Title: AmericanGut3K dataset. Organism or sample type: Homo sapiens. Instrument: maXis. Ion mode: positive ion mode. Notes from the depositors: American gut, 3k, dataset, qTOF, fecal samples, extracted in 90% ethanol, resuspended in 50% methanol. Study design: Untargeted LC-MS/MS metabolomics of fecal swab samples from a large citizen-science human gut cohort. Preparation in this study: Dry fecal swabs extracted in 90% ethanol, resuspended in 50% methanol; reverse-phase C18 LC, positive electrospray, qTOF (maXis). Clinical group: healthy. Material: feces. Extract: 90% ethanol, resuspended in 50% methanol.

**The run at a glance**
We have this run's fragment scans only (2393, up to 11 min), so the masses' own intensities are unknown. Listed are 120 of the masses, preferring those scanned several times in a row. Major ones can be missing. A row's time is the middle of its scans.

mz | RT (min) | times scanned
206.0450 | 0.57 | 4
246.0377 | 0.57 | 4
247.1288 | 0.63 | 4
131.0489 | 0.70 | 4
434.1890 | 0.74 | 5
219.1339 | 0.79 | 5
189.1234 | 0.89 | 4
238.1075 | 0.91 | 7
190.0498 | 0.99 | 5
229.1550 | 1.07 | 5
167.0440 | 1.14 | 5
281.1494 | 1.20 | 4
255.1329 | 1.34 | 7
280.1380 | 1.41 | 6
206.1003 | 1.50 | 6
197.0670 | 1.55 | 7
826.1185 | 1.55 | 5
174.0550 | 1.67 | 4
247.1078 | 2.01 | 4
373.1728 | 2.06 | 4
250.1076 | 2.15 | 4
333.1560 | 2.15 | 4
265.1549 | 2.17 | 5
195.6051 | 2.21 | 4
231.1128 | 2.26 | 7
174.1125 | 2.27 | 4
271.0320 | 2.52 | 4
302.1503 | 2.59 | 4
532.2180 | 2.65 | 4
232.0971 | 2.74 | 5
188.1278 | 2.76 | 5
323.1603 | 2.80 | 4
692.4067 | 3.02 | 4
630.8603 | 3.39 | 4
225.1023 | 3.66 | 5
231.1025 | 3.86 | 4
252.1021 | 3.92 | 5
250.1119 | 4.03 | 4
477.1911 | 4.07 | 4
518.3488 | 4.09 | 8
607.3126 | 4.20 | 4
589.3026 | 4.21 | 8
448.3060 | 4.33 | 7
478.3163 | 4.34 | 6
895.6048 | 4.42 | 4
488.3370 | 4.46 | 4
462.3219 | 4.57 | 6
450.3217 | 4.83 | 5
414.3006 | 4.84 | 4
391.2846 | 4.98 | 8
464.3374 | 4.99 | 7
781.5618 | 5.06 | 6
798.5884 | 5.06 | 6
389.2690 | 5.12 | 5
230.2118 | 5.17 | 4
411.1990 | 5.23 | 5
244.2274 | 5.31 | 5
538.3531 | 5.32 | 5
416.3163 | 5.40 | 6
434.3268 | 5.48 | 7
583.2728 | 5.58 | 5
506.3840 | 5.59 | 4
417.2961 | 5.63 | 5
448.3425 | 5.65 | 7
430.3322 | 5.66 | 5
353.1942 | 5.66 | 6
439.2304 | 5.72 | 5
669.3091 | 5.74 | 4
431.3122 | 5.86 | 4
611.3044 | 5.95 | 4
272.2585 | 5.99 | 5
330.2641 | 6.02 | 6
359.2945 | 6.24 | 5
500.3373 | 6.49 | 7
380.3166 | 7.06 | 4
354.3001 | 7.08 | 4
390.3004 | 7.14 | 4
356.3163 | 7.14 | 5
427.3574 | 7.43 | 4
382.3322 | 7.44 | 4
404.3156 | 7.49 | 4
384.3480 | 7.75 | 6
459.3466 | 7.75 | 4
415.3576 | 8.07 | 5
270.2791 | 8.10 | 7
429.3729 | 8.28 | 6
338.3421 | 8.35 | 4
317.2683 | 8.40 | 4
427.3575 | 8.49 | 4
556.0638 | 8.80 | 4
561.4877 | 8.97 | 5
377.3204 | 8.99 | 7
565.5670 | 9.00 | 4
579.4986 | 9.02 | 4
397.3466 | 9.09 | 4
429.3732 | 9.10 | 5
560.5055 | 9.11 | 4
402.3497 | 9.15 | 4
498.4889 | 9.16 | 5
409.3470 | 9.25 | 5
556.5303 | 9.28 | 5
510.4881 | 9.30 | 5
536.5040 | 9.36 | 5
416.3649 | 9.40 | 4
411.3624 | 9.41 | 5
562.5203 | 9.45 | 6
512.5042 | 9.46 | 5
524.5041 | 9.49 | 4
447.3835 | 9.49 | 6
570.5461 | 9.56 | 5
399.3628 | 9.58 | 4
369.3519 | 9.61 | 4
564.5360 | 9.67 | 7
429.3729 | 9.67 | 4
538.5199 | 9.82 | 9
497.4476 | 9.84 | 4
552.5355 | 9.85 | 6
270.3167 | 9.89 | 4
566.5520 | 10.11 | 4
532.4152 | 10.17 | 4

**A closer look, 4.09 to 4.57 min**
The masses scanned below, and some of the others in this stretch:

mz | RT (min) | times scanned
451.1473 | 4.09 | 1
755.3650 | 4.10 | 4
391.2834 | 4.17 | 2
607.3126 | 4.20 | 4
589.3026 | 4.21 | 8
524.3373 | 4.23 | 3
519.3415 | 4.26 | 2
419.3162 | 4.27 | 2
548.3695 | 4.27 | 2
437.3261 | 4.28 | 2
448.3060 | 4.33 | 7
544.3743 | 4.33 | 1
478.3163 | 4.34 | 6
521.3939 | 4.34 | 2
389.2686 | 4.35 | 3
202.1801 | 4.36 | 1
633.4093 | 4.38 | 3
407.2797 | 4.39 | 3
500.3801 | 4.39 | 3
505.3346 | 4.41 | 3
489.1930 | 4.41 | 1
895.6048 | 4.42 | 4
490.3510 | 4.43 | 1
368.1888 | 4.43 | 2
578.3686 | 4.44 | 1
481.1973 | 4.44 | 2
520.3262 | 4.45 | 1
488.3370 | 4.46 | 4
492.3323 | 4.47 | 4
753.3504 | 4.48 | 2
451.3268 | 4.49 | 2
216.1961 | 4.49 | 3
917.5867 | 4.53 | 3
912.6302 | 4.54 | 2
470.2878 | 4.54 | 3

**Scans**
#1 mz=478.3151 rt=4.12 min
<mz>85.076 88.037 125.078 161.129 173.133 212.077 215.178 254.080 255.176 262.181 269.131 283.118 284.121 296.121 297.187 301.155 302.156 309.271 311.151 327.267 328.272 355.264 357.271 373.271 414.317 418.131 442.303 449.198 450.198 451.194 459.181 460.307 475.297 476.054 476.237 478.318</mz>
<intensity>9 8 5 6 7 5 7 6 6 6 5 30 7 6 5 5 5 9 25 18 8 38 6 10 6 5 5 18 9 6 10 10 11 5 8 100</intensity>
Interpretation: Ion formula probably C27H44NO6+. This scan alone may not settle the call.

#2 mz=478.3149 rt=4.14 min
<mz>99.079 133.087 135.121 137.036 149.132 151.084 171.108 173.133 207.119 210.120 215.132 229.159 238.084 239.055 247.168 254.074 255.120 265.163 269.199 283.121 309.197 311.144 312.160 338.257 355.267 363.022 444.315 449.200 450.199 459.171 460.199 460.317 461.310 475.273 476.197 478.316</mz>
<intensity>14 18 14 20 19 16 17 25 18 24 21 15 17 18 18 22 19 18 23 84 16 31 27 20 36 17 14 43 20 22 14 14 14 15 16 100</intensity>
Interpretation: Ion formula probably C27H44NO6+. This scan alone may not settle the call.

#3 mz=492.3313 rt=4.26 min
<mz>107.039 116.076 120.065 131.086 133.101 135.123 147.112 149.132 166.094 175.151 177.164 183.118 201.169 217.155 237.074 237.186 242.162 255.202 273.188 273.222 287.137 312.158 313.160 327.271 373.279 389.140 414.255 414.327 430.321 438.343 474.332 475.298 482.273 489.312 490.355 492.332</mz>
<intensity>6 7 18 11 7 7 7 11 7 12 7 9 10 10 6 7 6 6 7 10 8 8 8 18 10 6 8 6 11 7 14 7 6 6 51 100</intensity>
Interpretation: Small ions: 149.132 C11H17+, 147.112 C6H15N2O2+, 133.101 C10H13+, 120.065 C4H10NO3+.

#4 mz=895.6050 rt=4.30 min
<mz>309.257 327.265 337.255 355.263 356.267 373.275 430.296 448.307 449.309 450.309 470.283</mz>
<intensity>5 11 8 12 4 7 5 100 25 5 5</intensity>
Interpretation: Ion formula probably C52H83N2O10+.
Peak assignments: m/z 309.257 C23H33+; m/z 355.263 C24H35O2+; m/z 448.307 C29H40N2O2+•; m/z 470.283 C35H36N+

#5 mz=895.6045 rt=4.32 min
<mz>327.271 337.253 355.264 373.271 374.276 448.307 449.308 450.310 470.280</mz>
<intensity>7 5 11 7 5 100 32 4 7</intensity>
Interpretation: Ion formula probably C52H83N2O10+.
Peak assignments: m/z 337.253 C24H33O+; m/z 355.264 C24H35O2+; m/z 448.307 C29H40N2O2+•

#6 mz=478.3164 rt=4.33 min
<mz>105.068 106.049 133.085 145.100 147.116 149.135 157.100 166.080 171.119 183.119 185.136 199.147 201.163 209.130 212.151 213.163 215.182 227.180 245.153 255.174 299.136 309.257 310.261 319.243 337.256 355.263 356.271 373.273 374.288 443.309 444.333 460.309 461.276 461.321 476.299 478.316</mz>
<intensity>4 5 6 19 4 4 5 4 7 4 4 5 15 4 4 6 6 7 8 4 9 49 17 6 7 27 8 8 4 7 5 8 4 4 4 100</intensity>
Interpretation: Ion formula probably C27H44NO6+. Class: Steroids and steroid derivatives.
Peak assignments: m/z 106.049 C3H8NO3+; m/z 145.100 C11H13+; m/z 147.116 C11H15+; m/z 157.100 C12H13+; m/z 199.147 C15H19+; m/z 201.163 C15H21+; m/z 213.163 C16H21+; m/z 227.180 C17H23+; m/z 245.153 C16H21O2+; m/z 255.174 C18H23O+; m/z 299.136 C14H21NO6+•; m/z 309.257 C23H33+; m/z 355.263 C24H35O2+; m/z 356.271 C24H36O2+•; m/z 373.273 C24H37O3+; m/z 374.288 C20H40NO5+; m/z 478.316 precursor

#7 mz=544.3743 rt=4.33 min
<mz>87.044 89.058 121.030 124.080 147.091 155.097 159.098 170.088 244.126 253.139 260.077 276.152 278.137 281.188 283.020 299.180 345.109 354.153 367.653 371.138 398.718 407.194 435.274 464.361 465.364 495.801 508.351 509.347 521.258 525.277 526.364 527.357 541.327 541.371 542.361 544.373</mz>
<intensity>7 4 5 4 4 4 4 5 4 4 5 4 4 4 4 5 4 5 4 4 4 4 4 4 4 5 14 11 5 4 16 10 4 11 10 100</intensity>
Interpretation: Ion C31H50N3O5+, likely [M+H]+ of C31H49N3O5; structure open.

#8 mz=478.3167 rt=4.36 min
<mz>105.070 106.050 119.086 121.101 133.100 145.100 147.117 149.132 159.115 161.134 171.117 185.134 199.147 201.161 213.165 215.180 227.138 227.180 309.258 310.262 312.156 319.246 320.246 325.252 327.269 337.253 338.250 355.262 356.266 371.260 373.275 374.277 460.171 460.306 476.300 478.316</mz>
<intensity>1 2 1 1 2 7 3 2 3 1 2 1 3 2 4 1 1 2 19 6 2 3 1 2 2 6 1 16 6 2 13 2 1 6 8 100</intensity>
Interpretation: Ion C27H44NO6+, likely [M+H]+ of C27H43NO6; structure open. Class: Steroids and steroid derivatives.
Peak assignments: m/z 105.070 C8H9+; m/z 106.050 C3H8NO3+; m/z 119.086 C9H11+; m/z 121.101 C9H13+; m/z 133.100 C10H13+; m/z 145.100 C11H13+; m/z 147.117 C11H15+; m/z 149.132 C11H17+; m/z 171.117 C13H15+; m/z 199.147 C15H19+; m/z 309.258 C23H33+; m/z 319.246 C17H35O5+; m/z 325.252 C23H33O+; m/z 327.269 C23H35O+; m/z 337.253 C24H33O+; m/z 355.262 C24H35O2+; m/z 460.306 C27H42NO5+ (H2O lost); m/z 478.316 precursor
Candidates for C27H43NO6 [M+H]+, with the chance of each: 16% CC(CCC(=O)NC(CO)C(=O)O)C1CCC2C3CCC4CC(O)CCC4(C)C3CC(=O)C12C (in silico); 84% other

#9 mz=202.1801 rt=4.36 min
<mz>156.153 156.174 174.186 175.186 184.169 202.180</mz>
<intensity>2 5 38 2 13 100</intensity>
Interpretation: Ion C11H24NO2+, likely [M+H]+ of C11H23NO2; structure open.
Peak assignments: m/z 156.174 C10H22N+ (CH2O2 lost); m/z 174.186 C10H24NO+ (CO lost); m/z 184.169 C11H22NO+ (H2O lost); m/z 202.180 precursor
Candidates for C11H23NO2 [M+H]+, with the chance of each: 18% CCCCCCCCN(C=O)CCO (in silico); 82% other

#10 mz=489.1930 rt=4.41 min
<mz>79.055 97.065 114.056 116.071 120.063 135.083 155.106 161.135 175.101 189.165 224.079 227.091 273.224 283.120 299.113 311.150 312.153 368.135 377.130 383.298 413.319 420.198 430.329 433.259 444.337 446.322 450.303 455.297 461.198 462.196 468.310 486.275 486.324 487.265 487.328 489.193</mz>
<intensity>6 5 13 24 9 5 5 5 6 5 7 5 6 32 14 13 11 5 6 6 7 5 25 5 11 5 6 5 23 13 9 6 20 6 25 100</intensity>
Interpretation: Mass differences fit CO to 461.198. Small ions: 155.106 C9H15O2+, 116.071 C5H10NO2+, 97.065 C6H9O+.

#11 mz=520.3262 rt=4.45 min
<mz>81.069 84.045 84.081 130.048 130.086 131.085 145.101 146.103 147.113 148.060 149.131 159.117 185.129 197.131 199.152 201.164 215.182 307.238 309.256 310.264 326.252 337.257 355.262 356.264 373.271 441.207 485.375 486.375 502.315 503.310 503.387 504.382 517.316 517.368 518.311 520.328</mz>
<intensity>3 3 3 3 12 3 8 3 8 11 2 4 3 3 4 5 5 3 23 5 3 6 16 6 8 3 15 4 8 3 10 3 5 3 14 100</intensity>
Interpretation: Ion formula probably C29H46NO7+. This spectrum alone may not be enough to confirm it.
Peak assignments: m/z 81.069 C6H9+; m/z 84.045 C4H6NO+; m/z 84.081 C5H10N+; m/z 130.086 C6H12NO2+; m/z 131.085 C10H11+; m/z 145.101 C11H13+; m/z 148.060 C5H10NO4+; m/z 149.131 C11H17+; m/z 159.117 C12H15+; m/z 197.131 C15H17+; m/z 201.164 C15H21+; m/z 309.256 C23H33+; m/z 310.264 C23H34+•; m/z 337.257 C17H37O6+; m/z 355.262 C24H35O2+; m/z 502.315 C29H44NO6+ (H2O lost); m/z 520.328 precursor

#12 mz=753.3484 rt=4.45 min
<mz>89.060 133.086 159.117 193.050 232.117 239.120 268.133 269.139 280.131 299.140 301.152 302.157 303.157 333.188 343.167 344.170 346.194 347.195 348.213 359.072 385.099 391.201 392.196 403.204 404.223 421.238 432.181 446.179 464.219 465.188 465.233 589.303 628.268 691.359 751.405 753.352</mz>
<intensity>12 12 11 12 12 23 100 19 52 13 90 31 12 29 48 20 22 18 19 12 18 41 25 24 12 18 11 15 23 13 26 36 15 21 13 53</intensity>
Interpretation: Small ions: 159.117 C12H15+, 133.086 C6H13O3+, 89.060 C4H9O2+.

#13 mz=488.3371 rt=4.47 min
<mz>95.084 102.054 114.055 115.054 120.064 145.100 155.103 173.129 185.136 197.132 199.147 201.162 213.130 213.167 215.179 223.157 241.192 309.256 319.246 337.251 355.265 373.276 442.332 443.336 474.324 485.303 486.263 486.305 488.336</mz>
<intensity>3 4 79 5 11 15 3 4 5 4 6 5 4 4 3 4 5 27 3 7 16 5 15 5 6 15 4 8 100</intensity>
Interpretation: Composition C29H46NO5+; not identified further.
Peak assignments: m/z 102.054 C4H8NO2+; m/z 114.055 C5H8NO2+; m/z 115.054 C9H7+; m/z 197.132 C15H17+; m/z 199.147 C15H19+; m/z 215.179 C16H23+; m/z 309.256 C23H33+; m/z 337.251 C24H33O+; m/z 488.336 precursor
Candidates for C29H45NO5 [M+H]+, with the chance of each: 14% C#CCC(NC(=O)CCC(C)C1CCC2C3C(O)CC4CC(O)CCC4(C)C3CCC12C)C(=O)O; 86% other

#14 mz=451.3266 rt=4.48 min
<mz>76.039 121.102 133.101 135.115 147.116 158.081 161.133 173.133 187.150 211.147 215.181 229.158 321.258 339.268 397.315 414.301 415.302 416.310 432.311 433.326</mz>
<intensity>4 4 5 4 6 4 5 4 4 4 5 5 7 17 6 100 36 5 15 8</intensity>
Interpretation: Small ions: 161.133 C12H17+, 147.116 C11H15+, 133.101 C10H13+.

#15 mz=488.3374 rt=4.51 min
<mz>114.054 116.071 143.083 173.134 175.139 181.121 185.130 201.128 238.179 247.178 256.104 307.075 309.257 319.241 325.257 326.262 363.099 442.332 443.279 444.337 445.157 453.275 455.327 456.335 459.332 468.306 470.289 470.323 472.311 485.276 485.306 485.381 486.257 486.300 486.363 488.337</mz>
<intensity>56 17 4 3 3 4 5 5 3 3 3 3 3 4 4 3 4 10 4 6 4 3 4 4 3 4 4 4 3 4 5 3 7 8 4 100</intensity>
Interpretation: Composition C29H46NO5+; not identified further.
Peak assignments: m/z 114.054 C5H8NO2+; m/z 116.071 C5H10NO2+; m/z 238.179 C14H24NO2+; m/z 309.257 C23H33+; m/z 442.332 C28H44NO3+ (CH2O2 lost); m/z 443.279 C27H39O5+ (C2H7N lost); m/z 488.337 precursor

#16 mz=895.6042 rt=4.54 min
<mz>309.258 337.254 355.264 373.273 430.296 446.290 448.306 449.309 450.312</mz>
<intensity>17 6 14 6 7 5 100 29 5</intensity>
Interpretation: Ion formula probably C52H83N2O10+.
Peak assignments: m/z 309.258 C23H33+; m/z 373.273 C24H37O3+; m/z 446.290 C26H40NO5+; m/z 448.306 C26H42NO5+

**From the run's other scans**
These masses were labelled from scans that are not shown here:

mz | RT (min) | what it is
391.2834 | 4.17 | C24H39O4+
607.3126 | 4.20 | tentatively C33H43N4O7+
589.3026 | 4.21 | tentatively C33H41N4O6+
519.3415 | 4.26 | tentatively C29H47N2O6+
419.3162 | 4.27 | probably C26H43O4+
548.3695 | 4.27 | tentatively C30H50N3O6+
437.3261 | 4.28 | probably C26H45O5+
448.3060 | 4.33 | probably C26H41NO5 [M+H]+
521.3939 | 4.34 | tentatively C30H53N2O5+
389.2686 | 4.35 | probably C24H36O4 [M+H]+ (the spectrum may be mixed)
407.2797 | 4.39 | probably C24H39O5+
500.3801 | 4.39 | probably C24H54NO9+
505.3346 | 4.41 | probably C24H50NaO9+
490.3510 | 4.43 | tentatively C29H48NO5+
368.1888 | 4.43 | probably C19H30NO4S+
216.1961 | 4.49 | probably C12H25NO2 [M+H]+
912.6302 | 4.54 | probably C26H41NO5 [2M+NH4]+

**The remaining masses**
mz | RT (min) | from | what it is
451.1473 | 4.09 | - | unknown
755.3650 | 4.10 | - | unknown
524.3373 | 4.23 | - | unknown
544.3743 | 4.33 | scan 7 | probably C31H49N3O5 [M+H]+
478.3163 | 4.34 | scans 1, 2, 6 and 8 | probably C27H43NO6 [M+H]+
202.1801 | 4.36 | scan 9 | probably C11H23NO2 [M+H]+
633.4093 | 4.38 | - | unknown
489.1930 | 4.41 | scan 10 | unknown
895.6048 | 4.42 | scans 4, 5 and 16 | tentatively C52H83N2O10+
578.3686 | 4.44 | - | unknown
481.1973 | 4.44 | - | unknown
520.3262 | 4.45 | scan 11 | tentatively C29H46NO7+
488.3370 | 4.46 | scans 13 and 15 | C29H46NO5+
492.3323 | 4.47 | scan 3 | unknown
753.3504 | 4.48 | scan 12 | unknown
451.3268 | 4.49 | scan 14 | unknown
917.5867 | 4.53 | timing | probably [2M+Na]+ of the molecule that gives 912.6302 (C26H41NO5)
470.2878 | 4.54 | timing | probably [M+Na]+ of the molecule that gives 912.6302 (C26H41NO5)

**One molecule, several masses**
- At 4.54 min, 3 masses probably come from one molecule, C26H41NO5: 912.6302 [2M+NH4]+, 470.2878 [M+Na]+ and 917.5867 [2M+Na]+.